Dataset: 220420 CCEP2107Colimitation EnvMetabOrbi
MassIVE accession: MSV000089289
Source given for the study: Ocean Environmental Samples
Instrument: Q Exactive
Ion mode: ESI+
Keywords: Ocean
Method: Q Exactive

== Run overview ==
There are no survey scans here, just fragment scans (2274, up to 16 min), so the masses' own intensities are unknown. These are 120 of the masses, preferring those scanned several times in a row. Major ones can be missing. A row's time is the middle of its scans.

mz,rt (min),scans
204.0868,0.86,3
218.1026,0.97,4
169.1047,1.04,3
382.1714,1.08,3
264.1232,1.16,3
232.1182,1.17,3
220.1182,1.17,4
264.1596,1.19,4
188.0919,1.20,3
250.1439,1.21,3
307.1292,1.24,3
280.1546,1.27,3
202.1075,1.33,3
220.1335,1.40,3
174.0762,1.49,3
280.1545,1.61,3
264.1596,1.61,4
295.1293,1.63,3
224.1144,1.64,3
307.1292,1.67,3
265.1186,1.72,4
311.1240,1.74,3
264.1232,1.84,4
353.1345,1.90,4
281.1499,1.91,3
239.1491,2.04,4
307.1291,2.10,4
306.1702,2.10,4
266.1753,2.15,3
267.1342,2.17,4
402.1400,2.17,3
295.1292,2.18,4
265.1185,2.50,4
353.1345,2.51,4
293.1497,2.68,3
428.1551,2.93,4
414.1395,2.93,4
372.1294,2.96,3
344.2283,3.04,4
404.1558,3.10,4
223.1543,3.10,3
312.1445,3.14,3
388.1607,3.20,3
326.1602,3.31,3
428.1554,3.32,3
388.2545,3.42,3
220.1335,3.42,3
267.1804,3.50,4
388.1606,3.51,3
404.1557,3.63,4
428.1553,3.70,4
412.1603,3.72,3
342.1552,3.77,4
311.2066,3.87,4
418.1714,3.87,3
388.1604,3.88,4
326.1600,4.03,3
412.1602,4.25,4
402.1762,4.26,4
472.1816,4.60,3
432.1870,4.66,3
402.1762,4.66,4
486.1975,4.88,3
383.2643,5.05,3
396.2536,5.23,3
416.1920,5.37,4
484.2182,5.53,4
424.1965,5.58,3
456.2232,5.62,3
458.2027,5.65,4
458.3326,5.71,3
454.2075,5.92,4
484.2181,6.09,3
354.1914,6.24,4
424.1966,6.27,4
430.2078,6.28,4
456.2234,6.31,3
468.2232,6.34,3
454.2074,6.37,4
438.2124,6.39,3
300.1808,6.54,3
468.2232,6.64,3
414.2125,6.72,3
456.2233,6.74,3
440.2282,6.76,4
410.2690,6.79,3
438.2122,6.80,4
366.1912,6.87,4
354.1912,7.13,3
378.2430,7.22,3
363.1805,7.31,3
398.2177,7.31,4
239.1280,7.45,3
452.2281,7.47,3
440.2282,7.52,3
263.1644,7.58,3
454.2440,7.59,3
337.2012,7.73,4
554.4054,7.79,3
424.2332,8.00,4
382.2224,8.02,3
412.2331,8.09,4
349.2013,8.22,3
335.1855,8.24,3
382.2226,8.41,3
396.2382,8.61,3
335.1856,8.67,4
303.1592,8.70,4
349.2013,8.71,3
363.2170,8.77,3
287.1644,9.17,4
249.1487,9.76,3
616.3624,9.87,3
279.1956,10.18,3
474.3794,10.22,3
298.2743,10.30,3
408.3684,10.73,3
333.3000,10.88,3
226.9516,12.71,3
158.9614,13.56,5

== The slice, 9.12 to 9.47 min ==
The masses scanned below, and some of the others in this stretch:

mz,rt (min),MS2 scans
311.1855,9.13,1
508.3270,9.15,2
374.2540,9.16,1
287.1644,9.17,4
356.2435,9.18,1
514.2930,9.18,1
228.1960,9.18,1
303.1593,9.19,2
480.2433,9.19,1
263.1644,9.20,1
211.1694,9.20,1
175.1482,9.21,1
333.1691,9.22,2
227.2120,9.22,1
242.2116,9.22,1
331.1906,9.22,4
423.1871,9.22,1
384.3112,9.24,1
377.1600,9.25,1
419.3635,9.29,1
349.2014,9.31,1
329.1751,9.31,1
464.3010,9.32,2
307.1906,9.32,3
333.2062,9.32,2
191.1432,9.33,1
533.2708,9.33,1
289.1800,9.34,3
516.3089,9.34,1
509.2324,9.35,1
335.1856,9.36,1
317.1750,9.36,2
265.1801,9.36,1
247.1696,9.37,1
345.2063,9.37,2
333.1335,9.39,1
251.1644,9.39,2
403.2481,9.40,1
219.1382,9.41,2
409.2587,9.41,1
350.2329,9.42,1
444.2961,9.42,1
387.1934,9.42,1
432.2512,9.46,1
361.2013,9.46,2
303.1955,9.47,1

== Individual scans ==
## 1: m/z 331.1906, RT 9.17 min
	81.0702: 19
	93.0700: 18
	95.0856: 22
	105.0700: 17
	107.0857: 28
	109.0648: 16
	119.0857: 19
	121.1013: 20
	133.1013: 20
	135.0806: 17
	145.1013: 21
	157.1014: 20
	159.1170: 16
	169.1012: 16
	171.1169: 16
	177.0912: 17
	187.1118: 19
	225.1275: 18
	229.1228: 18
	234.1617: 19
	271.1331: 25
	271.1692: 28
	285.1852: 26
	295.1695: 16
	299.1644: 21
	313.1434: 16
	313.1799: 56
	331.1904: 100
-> Ion formula C20H27O4+; adduct and structure open. Estimated probability 1.00.
Assigned peaks: m/z 81.0702 C6H9+; m/z 93.0700 C7H9+; m/z 95.0856 C7H11+; m/z 105.0700 C8H9+; m/z 107.0857 C8H11+; m/z 109.0648 C7H9O+; m/z 119.0857 C9H11+; m/z 121.1013 C9H13+; m/z 133.1013 C10H13+; m/z 135.0806 C9H11O+; m/z 157.1014 C12H13+; m/z 159.1170 C12H15+; m/z 169.1012 C13H13+; m/z 171.1169 C13H15+; m/z 177.0912 C11H13O2+; m/z 187.1118 C13H15O+; m/z 225.1275 C16H17O+; m/z 229.1228 C15H17O2+; m/z 234.1617 C15H22O2+•; m/z 271.1331 C17H19O3+; m/z 271.1692 C18H23O2+; m/z 285.1852 C19H25O2+; m/z 295.1695 C20H23O2+; m/z 299.1644 C19H23O3+; m/z 313.1799 C20H25O3+; m/z 331.1904 C20H27O4+ (precursor)

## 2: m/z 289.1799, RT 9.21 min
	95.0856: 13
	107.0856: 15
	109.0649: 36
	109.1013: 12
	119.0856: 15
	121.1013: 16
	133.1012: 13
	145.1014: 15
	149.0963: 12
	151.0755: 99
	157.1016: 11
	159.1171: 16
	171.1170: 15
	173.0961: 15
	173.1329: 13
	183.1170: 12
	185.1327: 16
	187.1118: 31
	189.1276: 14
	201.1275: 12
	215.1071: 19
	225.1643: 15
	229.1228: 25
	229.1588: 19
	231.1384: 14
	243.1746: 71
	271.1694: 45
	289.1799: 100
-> Ion formula C18H25O3+; adduct and structure open. Estimated probability 1.00.
Assigned peaks: m/z 95.0856 C7H11+; m/z 107.0856 C8H11+; m/z 109.0649 C7H9O+; m/z 109.1013 C8H13+; m/z 119.0856 C9H11+; m/z 121.1013 C9H13+; m/z 133.1012 C10H13+; m/z 149.0963 C10H13O+; m/z 151.0755 C9H11O2+; m/z 157.1016 C12H13+; m/z 159.1171 C12H15+; m/z 171.1170 C13H15+; m/z 173.0961 C12H13O+; m/z 173.1329 C13H17+; m/z 183.1170 C14H15+; m/z 185.1327 C14H17+; m/z 187.1118 C13H15O+; m/z 189.1276 C13H17O+; m/z 201.1275 C14H17O+; m/z 215.1071 C14H15O2+; m/z 225.1643 C17H21+; m/z 229.1228 C15H17O2+; m/z 229.1588 C16H21O+; m/z 231.1384 C15H19O2+; m/z 243.1746 C17H23O+; m/z 271.1694 C18H23O2+; m/z 289.1799 C18H25O3+ (precursor)

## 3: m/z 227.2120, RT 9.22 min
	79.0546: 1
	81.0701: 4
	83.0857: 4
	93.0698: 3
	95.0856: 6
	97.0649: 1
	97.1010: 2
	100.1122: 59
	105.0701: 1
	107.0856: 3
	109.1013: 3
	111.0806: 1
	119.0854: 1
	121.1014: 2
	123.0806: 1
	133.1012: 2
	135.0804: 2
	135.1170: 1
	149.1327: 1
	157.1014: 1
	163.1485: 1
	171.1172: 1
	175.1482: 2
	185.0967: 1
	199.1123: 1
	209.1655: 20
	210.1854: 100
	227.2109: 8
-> Likely formula C13H26N2O ([M+H]+, ion C13H27N2O+). Estimated probability 0.80.
Assigned peaks: m/z 81.0701 C6H9+; m/z 83.0857 C6H11+; m/z 95.0856 C7H11+; m/z 100.1122 C6H14N+; m/z 210.1854 C13H24NO+; m/z 227.2109 C13H27N2O+ (precursor)

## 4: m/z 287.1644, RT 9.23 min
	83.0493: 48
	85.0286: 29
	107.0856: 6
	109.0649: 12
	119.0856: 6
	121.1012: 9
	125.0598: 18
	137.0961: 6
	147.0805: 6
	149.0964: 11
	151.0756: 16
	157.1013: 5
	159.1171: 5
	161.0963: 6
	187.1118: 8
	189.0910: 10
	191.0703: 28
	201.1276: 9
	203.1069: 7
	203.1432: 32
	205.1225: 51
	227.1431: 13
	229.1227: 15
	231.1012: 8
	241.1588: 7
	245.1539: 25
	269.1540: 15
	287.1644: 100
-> Ion formula C18H23O3+; adduct and structure open. Estimated probability 0.99.
Assigned peaks: m/z 83.0493 C5H7O+; m/z 85.0286 C4H5O2+; m/z 107.0856 C8H11+; m/z 109.0649 C7H9O+; m/z 119.0856 C9H11+; m/z 121.1012 C9H13+; m/z 125.0598 C7H9O2+; m/z 137.0961 C9H13O+; m/z 147.0805 C10H11O+; m/z 149.0964 C10H13O+; m/z 151.0756 C9H11O2+; m/z 157.1013 C12H13+; m/z 159.1171 C12H15+; m/z 161.0963 C11H13O+; m/z 187.1118 C13H15O+; m/z 189.0910 C12H13O2+; m/z 191.0703 C11H11O3+; m/z 201.1276 C14H17O+; m/z 203.1069 C13H15O2+; m/z 203.1432 C14H19O+; m/z 205.1225 C13H17O2+; m/z 227.1431 C16H19O+; m/z 229.1227 C15H17O2+; m/z 231.1012 C14H15O3+; m/z 241.1588 C17H21O+; m/z 245.1539 C16H21O2+; m/z 269.1540 C18H21O2+; m/z 287.1644 C18H23O3+ (precursor)

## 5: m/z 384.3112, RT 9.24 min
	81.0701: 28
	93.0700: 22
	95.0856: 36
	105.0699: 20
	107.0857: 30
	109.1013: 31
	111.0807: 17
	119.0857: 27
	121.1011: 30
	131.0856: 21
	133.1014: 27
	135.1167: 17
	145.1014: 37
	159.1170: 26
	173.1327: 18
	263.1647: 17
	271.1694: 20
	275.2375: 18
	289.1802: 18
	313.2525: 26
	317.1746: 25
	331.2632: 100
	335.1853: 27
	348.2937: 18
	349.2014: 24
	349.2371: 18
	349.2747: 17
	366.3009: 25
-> Ion formula C22H42NO4+; adduct and structure open. Estimated probability 1.00.
Assigned peaks: m/z 81.0701 C6H9+; m/z 93.0700 C7H9+; m/z 95.0856 C7H11+; m/z 105.0699 C8H9+; m/z 107.0857 C8H11+; m/z 109.1013 C8H13+; m/z 111.0807 C7H11O+; m/z 119.0857 C9H11+; m/z 121.1011 C9H13+; m/z 131.0856 C10H11+; m/z 133.1014 C10H13+; m/z 135.1167 C10H15+; m/z 159.1170 C12H15+; m/z 173.1327 C13H17+; m/z 275.2375 C19H31O+; m/z 313.2525 C22H33O+; m/z 331.2632 C22H35O2+; m/z 349.2747 C22H37O3+; m/z 366.3009 C22H40NO3+

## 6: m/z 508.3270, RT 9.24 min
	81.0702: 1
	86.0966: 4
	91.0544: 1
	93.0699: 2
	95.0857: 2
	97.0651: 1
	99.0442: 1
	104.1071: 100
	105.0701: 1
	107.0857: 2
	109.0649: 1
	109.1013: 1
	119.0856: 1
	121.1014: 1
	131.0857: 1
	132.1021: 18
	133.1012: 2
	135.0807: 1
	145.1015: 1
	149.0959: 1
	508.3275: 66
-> Ion formula C28H46NO7+; adduct and structure open. Estimated probability 0.93.
Assigned peaks: m/z 104.1071 C5H14NO+; m/z 132.1021 C6H14NO2+; m/z 508.3275 C28H46NO7+ (precursor)

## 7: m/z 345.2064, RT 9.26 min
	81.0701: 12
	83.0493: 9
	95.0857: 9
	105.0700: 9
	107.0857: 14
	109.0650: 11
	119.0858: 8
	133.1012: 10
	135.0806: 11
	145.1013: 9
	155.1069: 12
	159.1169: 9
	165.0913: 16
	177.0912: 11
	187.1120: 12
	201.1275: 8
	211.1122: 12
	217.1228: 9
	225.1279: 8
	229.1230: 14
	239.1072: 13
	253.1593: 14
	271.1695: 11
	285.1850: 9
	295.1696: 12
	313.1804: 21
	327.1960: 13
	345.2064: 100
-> Ion formula C21H29O4+; adduct and structure open. Estimated probability 1.00.
Assigned peaks: m/z 81.0701 C6H9+; m/z 83.0493 C5H7O+; m/z 95.0857 C7H11+; m/z 105.0700 C8H9+; m/z 107.0857 C8H11+; m/z 109.0650 C7H9O+; m/z 119.0858 C9H11+; m/z 133.1012 C10H13+; m/z 135.0806 C9H11O+; m/z 155.1069 C9H15O2+; m/z 159.1169 C12H15+; m/z 165.0913 C10H13O2+; m/z 177.0912 C11H13O2+; m/z 187.1120 C13H15O+; m/z 201.1275 C14H17O+; m/z 211.1122 C15H15O+; m/z 217.1228 C14H17O2+; m/z 225.1279 C16H17O+; m/z 229.1230 C15H17O2+; m/z 253.1593 C18H21O+; m/z 271.1695 C18H23O2+; m/z 285.1850 C19H25O2+; m/z 295.1696 C20H23O2+; m/z 313.1804 C20H25O3+; m/z 327.1960 C21H27O3+; m/z 345.2064 C21H29O4+ (precursor)

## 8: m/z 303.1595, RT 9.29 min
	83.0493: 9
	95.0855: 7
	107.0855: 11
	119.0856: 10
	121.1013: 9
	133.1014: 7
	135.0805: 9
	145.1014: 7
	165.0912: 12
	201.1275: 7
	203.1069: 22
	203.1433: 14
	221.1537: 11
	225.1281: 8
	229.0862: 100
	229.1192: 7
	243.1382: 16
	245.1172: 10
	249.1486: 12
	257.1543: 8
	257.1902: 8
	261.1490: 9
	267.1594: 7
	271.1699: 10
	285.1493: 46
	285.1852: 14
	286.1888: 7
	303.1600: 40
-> Ion formula C18H23O4+; adduct and structure open. Estimated probability 1.00.
Assigned peaks: m/z 83.0493 C5H7O+; m/z 95.0855 C7H11+; m/z 107.0855 C8H11+; m/z 119.0856 C9H11+; m/z 121.1013 C9H13+; m/z 133.1014 C10H13+; m/z 135.0805 C9H11O+; m/z 165.0912 C10H13O2+; m/z 201.1275 C14H17O+; m/z 203.1069 C13H15O2+; m/z 203.1433 C14H19O+; m/z 221.1537 C14H21O2+; m/z 225.1281 C16H17O+; m/z 229.0862 C14H13O3+; m/z 243.1382 C16H19O2+; m/z 245.1172 C15H17O3+; m/z 249.1486 C15H21O3+; m/z 257.1543 C17H21O2+; m/z 261.1490 C16H21O3+; m/z 285.1493 C18H21O3+; m/z 303.1600 C18H23O4+ (precursor)

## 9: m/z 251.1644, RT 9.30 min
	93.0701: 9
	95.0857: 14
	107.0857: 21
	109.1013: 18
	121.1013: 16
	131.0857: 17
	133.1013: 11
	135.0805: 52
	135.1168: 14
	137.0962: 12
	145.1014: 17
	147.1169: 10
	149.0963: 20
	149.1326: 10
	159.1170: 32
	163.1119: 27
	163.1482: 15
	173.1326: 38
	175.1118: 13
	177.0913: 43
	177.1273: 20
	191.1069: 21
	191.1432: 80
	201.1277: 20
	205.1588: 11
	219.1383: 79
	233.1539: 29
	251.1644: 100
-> Likely formula C15H22O3 ([M+H]+, ion C15H23O3+). Estimated probability 0.97.
Assigned peaks: m/z 93.0701 C7H9+; m/z 95.0857 C7H11+; m/z 107.0857 C8H11+; m/z 109.1013 C8H13+; m/z 121.1013 C9H13+; m/z 131.0857 C10H11+; m/z 133.1013 C10H13+; m/z 135.0805 C9H11O+; m/z 135.1168 C10H15+; m/z 137.0962 C9H13O+; m/z 147.1169 C11H15+; m/z 149.0963 C10H13O+; m/z 149.1326 C11H17+; m/z 159.1170 C12H15+; m/z 163.1119 C11H15O+; m/z 163.1482 C12H19+; m/z 173.1326 C13H17+; m/z 175.1118 C12H15O+; m/z 177.0913 C11H13O2+; m/z 177.1273 C12H17O+; m/z 191.1069 C12H15O2+; m/z 191.1432 C13H19O+; m/z 201.1277 C14H17O+; m/z 205.1588 C14H21O+; m/z 219.1383 C14H19O2+; m/z 233.1539 C15H21O2+; m/z 251.1644 C15H23O3+ (precursor)

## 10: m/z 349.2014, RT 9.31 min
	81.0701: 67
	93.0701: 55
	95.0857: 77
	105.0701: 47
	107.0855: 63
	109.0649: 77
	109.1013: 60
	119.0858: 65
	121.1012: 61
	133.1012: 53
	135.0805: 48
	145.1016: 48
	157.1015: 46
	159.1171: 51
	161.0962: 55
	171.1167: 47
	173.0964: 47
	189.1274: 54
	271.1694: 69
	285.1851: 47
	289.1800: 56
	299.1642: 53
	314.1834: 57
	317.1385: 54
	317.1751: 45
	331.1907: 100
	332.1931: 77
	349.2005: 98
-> Ion formula C20H29O5+; adduct and structure open. Estimated probability 0.99.
Assigned peaks: m/z 81.0701 C6H9+; m/z 93.0701 C7H9+; m/z 95.0857 C7H11+; m/z 105.0701 C8H9+; m/z 107.0855 C8H11+; m/z 109.0649 C7H9O+; m/z 109.1013 C8H13+; m/z 119.0858 C9H11+; m/z 121.1012 C9H13+; m/z 133.1012 C10H13+; m/z 135.0805 C9H11O+; m/z 157.1015 C12H13+; m/z 159.1171 C12H15+; m/z 161.0962 C11H13O+; m/z 171.1167 C13H15+; m/z 173.0964 C12H13O+; m/z 189.1274 C13H17O+; m/z 271.1694 C18H23O2+; m/z 285.1851 C19H25O2+; m/z 289.1800 C18H25O3+; m/z 299.1642 C19H23O3+; m/z 317.1751 C19H25O4+; m/z 331.1907 C20H27O4+; m/z 349.2005 C20H29O5+ (precursor)

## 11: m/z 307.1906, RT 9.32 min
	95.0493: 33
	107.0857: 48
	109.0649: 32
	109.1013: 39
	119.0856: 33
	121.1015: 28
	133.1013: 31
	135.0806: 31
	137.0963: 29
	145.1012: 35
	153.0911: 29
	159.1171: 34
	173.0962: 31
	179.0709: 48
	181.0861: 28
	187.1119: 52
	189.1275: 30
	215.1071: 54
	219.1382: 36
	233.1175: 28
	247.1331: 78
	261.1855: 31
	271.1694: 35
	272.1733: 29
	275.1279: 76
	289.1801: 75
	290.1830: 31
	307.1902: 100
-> Ion formula C18H27O4+; adduct and structure open. Estimated probability 0.99.
Assigned peaks: m/z 95.0493 C6H7O+; m/z 107.0857 C8H11+; m/z 109.0649 C7H9O+; m/z 109.1013 C8H13+; m/z 119.0856 C9H11+; m/z 121.1015 C9H13+; m/z 133.1013 C10H13+; m/z 135.0806 C9H11O+; m/z 137.0963 C9H13O+; m/z 153.0911 C9H13O2+; m/z 159.1171 C12H15+; m/z 173.0962 C12H13O+; m/z 179.0709 C10H11O3+; m/z 181.0861 C10H13O3+; m/z 187.1119 C13H15O+; m/z 189.1275 C13H17O+; m/z 219.1382 C14H19O2+; m/z 233.1175 C14H17O3+; m/z 247.1331 C15H19O3+; m/z 261.1855 C17H25O2+; m/z 271.1694 C18H23O2+; m/z 289.1801 C18H25O3+; m/z 307.1902 C18H27O4+ (precursor)

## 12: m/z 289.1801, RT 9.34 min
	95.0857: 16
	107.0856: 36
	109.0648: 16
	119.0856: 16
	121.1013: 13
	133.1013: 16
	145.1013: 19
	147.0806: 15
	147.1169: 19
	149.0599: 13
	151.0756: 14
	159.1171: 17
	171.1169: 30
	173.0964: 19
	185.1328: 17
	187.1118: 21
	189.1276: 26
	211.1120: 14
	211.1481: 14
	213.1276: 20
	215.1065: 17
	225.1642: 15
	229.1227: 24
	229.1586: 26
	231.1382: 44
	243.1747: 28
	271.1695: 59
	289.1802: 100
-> Level 3: related to the [M+H]+ ion of 3,8,12,16-tetramethyl-7,18-dioxatricyclo[13.3.0.06,8]octadeca-2,11,15-trien-17-one, CC1=CCCC2(C)OC2CCC(C)=CC2OC(=O)C(C)=C2CC1, with -C2H4 (-28.0313 Da). 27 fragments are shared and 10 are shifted. So [M+H]+ of C18H24O3. The scaffold is a hypothesis.
Assigned peaks: m/z 95.0857 C7H11+; m/z 107.0856 C8H11+; m/z 119.0856 C9H11+; m/z 121.1013 C9H13+; m/z 133.1013 C10H13+; m/z 147.0806 C10H11O+; m/z 147.1169 C11H15+; m/z 149.0599 C9H9O2+; m/z 159.1171 C12H15+; m/z 171.1169 C13H15+; m/z 173.0964 C12H13O+; m/z 185.1328 C14H17+; m/z 189.1276 C13H17O+; m/z 211.1120 C15H15O+; m/z 211.1481 C16H19+; m/z 213.1276 C15H17O+; m/z 225.1642 C17H21+; m/z 229.1586 C16H21O+; m/z 243.1747 C17H23O+; m/z 271.1695 C18H23O2+; m/z 289.1802 C18H25O3+ (precursor)

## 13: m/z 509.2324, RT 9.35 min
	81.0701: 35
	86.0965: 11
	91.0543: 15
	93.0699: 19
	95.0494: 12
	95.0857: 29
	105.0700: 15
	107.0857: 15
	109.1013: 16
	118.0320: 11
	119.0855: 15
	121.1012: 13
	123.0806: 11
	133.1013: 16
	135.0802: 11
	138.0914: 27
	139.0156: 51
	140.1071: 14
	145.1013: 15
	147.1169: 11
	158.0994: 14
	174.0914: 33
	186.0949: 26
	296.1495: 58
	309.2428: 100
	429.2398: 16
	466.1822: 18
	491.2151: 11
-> By mass alone: 147.1169 C11H15+, 140.1071 C8H14NO+, 138.0914 C8H12NO+, 135.0802 C9H11O+, 133.1013 C10H13+, 123.0806 C8H11O+, 121.1012 C9H13+, 119.0855 C9H11+, 109.1013 C8H13+, 107.0857 C8H11+, 105.0700 C8H9+, 95.0857 C7H11+, 95.0494 C6H7O+, 93.0699 C7H9+, 91.0543 C7H7+, 86.0965 C5H12N+, 81.0701 C6H9+.

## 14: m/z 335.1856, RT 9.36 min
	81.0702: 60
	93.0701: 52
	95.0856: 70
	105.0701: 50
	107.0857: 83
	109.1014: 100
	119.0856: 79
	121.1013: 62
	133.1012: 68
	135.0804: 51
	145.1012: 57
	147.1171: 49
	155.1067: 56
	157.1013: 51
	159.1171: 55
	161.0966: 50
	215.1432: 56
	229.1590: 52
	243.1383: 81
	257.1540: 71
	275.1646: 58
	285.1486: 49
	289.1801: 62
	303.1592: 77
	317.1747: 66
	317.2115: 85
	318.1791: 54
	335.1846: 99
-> Ion formula C19H27O5+; adduct and structure open. Estimated probability 1.00.
Assigned peaks: m/z 81.0702 C6H9+; m/z 93.0701 C7H9+; m/z 95.0856 C7H11+; m/z 105.0701 C8H9+; m/z 107.0857 C8H11+; m/z 109.1014 C8H13+; m/z 119.0856 C9H11+; m/z 121.1013 C9H13+; m/z 133.1012 C10H13+; m/z 135.0804 C9H11O+; m/z 147.1171 C11H15+; m/z 155.1067 C9H15O2+; m/z 157.1013 C12H13+; m/z 159.1171 C12H15+; m/z 161.0966 C11H13O+; m/z 215.1432 C15H19O+; m/z 229.1590 C16H21O+; m/z 243.1383 C16H19O2+; m/z 257.1540 C17H21O2+; m/z 275.1646 C17H23O3+; m/z 285.1486 C18H21O3+; m/z 289.1801 C18H25O3+; m/z 303.1592 C18H23O4+; m/z 317.1747 C19H25O4+; m/z 335.1846 C19H27O5+ (precursor)

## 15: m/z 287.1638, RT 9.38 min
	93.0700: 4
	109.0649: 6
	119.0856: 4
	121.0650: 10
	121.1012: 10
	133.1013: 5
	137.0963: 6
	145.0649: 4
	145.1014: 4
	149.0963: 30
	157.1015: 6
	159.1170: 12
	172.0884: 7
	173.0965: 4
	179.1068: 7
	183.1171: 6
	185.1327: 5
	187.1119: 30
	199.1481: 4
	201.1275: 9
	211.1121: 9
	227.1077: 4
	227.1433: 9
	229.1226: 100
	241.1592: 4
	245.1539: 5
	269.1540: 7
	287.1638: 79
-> Ion formula C18H23O3+; adduct and structure open. Estimated probability 1.00.
Assigned peaks: m/z 93.0700 C7H9+; m/z 109.0649 C7H9O+; m/z 121.0650 C8H9O+; m/z 121.1012 C9H13+; m/z 133.1013 C10H13+; m/z 137.0963 C9H13O+; m/z 149.0963 C10H13O+; m/z 157.1015 C12H13+; m/z 159.1170 C12H15+; m/z 179.1068 C11H15O2+; m/z 183.1171 C14H15+; m/z 185.1327 C14H17+; m/z 187.1119 C13H15O+; m/z 201.1275 C14H17O+; m/z 211.1121 C15H15O+; m/z 227.1433 C16H19O+; m/z 229.1226 C15H17O2+; m/z 245.1539 C16H21O2+; m/z 269.1540 C18H21O2+; m/z 287.1638 C18H23O3+ (precursor)

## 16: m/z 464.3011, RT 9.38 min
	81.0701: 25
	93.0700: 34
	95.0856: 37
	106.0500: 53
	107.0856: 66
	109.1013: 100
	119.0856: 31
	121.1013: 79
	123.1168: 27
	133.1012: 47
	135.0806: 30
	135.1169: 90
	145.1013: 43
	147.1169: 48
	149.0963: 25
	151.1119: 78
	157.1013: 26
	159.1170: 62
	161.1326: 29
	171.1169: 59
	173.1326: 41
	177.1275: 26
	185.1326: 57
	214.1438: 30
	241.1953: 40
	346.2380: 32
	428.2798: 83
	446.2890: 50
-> Ion formula C26H42NO6+; adduct and structure open. Estimated probability 1.00.
Assigned peaks: m/z 81.0701 C6H9+; m/z 93.0700 C7H9+; m/z 95.0856 C7H11+; m/z 106.0500 C3H8NO3+; m/z 107.0856 C8H11+; m/z 109.1013 C8H13+; m/z 119.0856 C9H11+; m/z 121.1013 C9H13+; m/z 123.1168 C9H15+; m/z 133.1012 C10H13+; m/z 135.0806 C9H11O+; m/z 135.1169 C10H15+; m/z 147.1169 C11H15+; m/z 149.0963 C10H13O+; m/z 151.1119 C10H15O+; m/z 157.1013 C12H13+; m/z 159.1170 C12H15+; m/z 161.1326 C12H17+; m/z 171.1169 C13H15+; m/z 173.1326 C13H17+; m/z 177.1275 C12H17O+; m/z 185.1326 C14H17+; m/z 214.1438 C11H20NO3+; m/z 241.1953 C18H25+; m/z 346.2380 C21H32NO3+; m/z 428.2798 C26H38NO4+

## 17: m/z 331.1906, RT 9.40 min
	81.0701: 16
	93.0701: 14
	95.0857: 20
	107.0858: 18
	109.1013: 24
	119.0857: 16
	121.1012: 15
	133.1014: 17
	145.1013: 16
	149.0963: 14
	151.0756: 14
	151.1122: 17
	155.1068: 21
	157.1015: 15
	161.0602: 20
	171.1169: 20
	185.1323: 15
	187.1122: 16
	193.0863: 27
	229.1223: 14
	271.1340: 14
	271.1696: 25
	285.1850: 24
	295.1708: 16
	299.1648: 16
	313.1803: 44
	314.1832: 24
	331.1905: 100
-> Ion formula C20H27O4+; adduct and structure open. Estimated probability 0.99.
Assigned peaks: m/z 81.0701 C6H9+; m/z 93.0701 C7H9+; m/z 95.0857 C7H11+; m/z 107.0858 C8H11+; m/z 109.1013 C8H13+; m/z 119.0857 C9H11+; m/z 121.1012 C9H13+; m/z 133.1014 C10H13+; m/z 149.0963 C10H13O+; m/z 151.0756 C9H11O2+; m/z 151.1122 C10H15O+; m/z 155.1068 C9H15O2+; m/z 157.1015 C12H13+; m/z 161.0602 C10H9O2+; m/z 171.1169 C13H15+; m/z 185.1323 C14H17+; m/z 187.1122 C13H15O+; m/z 193.0863 C11H13O3+; m/z 229.1223 C15H17O2+; m/z 271.1340 C17H19O3+; m/z 271.1696 C18H23O2+; m/z 285.1850 C19H25O2+; m/z 299.1648 C19H23O3+; m/z 313.1803 C20H25O3+; m/z 331.1905 C20H27O4+ (precursor)

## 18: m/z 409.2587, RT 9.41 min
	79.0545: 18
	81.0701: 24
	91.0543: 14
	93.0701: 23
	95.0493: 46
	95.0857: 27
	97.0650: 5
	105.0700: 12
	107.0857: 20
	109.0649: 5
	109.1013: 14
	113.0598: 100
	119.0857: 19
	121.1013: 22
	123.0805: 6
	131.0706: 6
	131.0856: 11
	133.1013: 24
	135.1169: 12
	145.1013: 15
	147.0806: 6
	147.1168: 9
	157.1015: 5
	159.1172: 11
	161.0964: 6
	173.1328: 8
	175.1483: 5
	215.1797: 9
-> Ion formula C23H37O6+; adduct and structure open. Estimated probability 1.00.
Assigned peaks: m/z 79.0545 C6H7+; m/z 81.0701 C6H9+; m/z 91.0543 C7H7+; m/z 93.0701 C7H9+; m/z 95.0493 C6H7O+; m/z 95.0857 C7H11+; m/z 97.0650 C6H9O+; m/z 105.0700 C8H9+; m/z 107.0857 C8H11+; m/z 109.0649 C7H9O+; m/z 109.1013 C8H13+; m/z 113.0598 C6H9O2+; m/z 119.0857 C9H11+; m/z 121.1013 C9H13+; m/z 123.0805 C8H11O+; m/z 131.0706 C6H11O3+; m/z 131.0856 C10H11+; m/z 133.1013 C10H13+; m/z 135.1169 C10H15+; m/z 147.0806 C10H11O+; m/z 147.1168 C11H15+; m/z 157.1015 C12H13+; m/z 159.1172 C12H15+; m/z 161.0964 C11H13O+; m/z 173.1328 C13H17+; m/z 175.1483 C13H19+; m/z 215.1797 C16H23+

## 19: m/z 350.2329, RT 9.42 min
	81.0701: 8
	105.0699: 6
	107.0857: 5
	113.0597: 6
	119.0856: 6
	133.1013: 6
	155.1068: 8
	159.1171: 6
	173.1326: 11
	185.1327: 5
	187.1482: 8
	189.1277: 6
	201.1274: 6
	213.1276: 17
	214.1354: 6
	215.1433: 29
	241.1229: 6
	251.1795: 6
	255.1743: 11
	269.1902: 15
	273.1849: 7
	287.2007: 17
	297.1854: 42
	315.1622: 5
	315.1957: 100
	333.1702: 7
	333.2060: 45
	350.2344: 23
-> Likely formula C20H28O4 ([M+NH4]+, ion C20H32NO4+). Estimated probability 0.99.
Assigned peaks: m/z 81.0701 C6H9+; m/z 105.0699 C8H9+; m/z 107.0857 C8H11+; m/z 113.0597 C6H9O2+; m/z 119.0856 C9H11+; m/z 133.1013 C10H13+; m/z 155.1068 C9H15O2+; m/z 159.1171 C12H15+; m/z 173.1326 C13H17+; m/z 185.1327 C14H17+; m/z 187.1482 C14H19+; m/z 189.1277 C13H17O+; m/z 201.1274 C14H17O+; m/z 215.1433 C15H19O+; m/z 251.1795 C19H23+; m/z 255.1743 C18H23O+; m/z 269.1902 C19H25O+; m/z 273.1849 C18H25O2+; m/z 287.2007 C19H27O2+; m/z 297.1854 C20H25O2+; m/z 315.1957 C20H27O3+; m/z 333.2060 C20H29O4+; m/z 350.2344 C20H32NO4+ (precursor)

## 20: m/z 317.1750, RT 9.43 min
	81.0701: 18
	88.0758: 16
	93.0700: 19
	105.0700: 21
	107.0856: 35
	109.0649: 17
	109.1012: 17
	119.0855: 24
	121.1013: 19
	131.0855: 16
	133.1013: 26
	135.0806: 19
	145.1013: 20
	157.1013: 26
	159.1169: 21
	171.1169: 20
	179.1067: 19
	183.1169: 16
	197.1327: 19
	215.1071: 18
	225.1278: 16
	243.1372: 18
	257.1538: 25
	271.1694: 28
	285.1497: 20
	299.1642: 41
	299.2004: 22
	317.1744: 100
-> Ion formula C19H25O4+; adduct and structure open. Estimated probability 0.99.
Assigned peaks: m/z 81.0701 C6H9+; m/z 93.0700 C7H9+; m/z 105.0700 C8H9+; m/z 107.0856 C8H11+; m/z 109.0649 C7H9O+; m/z 109.1012 C8H13+; m/z 119.0855 C9H11+; m/z 121.1013 C9H13+; m/z 131.0855 C10H11+; m/z 133.1013 C10H13+; m/z 135.0806 C9H11O+; m/z 157.1013 C12H13+; m/z 159.1169 C12H15+; m/z 171.1169 C13H15+; m/z 179.1067 C11H15O2+; m/z 183.1169 C14H15+; m/z 197.1327 C15H17+; m/z 215.1071 C14H15O2+; m/z 225.1278 C16H17O+; m/z 257.1538 C17H21O2+; m/z 271.1694 C18H23O2+; m/z 285.1497 C18H21O3+; m/z 299.1642 C19H23O3+; m/z 317.1744 C19H25O4+ (precursor)

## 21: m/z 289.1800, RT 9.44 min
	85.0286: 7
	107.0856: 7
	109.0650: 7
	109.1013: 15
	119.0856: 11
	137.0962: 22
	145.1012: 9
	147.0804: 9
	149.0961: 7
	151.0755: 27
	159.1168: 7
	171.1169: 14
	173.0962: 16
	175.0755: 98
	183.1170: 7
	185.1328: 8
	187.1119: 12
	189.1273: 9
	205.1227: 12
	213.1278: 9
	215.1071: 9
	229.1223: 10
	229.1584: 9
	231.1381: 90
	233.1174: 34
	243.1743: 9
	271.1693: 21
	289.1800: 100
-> Ion formula C18H25O3+; adduct and structure open. Estimated probability 1.00. Class: Prenol lipids.
Assigned peaks: m/z 85.0286 C4H5O2+; m/z 107.0856 C8H11+; m/z 109.0650 C7H9O+; m/z 109.1013 C8H13+; m/z 119.0856 C9H11+; m/z 137.0962 C9H13O+; m/z 147.0804 C10H11O+; m/z 149.0961 C10H13O+; m/z 151.0755 C9H11O2+; m/z 159.1168 C12H15+; m/z 171.1169 C13H15+; m/z 173.0962 C12H13O+; m/z 175.0755 C11H11O2+; m/z 183.1170 C14H15+; m/z 185.1328 C14H17+; m/z 187.1119 C13H15O+; m/z 189.1273 C13H17O+; m/z 205.1227 C13H17O2+; m/z 213.1278 C15H17O+; m/z 215.1071 C14H15O2+; m/z 229.1223 C15H17O2+; m/z 229.1584 C16H21O+; m/z 231.1381 C15H19O2+; m/z 233.1174 C14H17O3+; m/z 243.1743 C17H23O+; m/z 271.1693 C18H23O2+; m/z 289.1800 C18H25O3+ (precursor)

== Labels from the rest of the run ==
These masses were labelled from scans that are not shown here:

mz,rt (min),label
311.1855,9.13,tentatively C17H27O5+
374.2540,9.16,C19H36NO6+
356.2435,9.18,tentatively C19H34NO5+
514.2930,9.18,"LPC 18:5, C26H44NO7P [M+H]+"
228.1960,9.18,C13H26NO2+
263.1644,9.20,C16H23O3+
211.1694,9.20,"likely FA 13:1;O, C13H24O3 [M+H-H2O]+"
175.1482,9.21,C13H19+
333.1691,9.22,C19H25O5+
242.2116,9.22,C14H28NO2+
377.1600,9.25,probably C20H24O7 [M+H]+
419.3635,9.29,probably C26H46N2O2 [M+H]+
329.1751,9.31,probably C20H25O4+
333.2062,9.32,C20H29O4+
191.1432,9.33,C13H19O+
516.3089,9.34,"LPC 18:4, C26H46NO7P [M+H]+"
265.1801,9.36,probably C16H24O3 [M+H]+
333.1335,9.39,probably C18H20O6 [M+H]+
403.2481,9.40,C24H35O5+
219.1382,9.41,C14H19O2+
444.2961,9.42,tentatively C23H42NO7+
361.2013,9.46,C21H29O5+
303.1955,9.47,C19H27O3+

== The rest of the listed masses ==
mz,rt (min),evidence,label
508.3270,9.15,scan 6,C28H46NO7+
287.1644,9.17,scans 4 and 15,C18H23O3+
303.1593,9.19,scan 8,C18H23O4+
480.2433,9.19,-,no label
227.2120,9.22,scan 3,probably C13H26N2O [M+H]+
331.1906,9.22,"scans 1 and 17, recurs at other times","C20H27O4+ (perhaps background, or a peak's tail)"
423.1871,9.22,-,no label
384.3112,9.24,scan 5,C22H42NO4+
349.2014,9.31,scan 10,C20H29O5+
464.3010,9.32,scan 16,C26H42NO6+
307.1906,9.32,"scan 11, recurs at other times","C18H27O4+ (perhaps background, or a peak's tail)"
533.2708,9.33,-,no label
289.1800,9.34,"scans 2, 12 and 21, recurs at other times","probably C18H24O3 [M+H]+ (perhaps background, or a peak's tail)"
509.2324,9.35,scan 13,no label
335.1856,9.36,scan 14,C19H27O5+
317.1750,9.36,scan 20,C19H25O4+
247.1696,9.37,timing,probably [M+H-H2O]+ of the molecule that gives 265.1801 (C16H24O3)
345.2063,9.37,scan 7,C21H29O4+
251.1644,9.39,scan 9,probably C15H22O3 [M+H]+
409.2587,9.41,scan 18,C23H37O6+
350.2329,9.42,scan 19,probably C20H28O4 [M+NH4]+
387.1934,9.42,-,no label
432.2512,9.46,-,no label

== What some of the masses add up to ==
- At 9.36 min, 2 masses probably come from one molecule, C16H24O3: 265.1801 [M+H]+ and 247.1696 [M+H-H2O]+.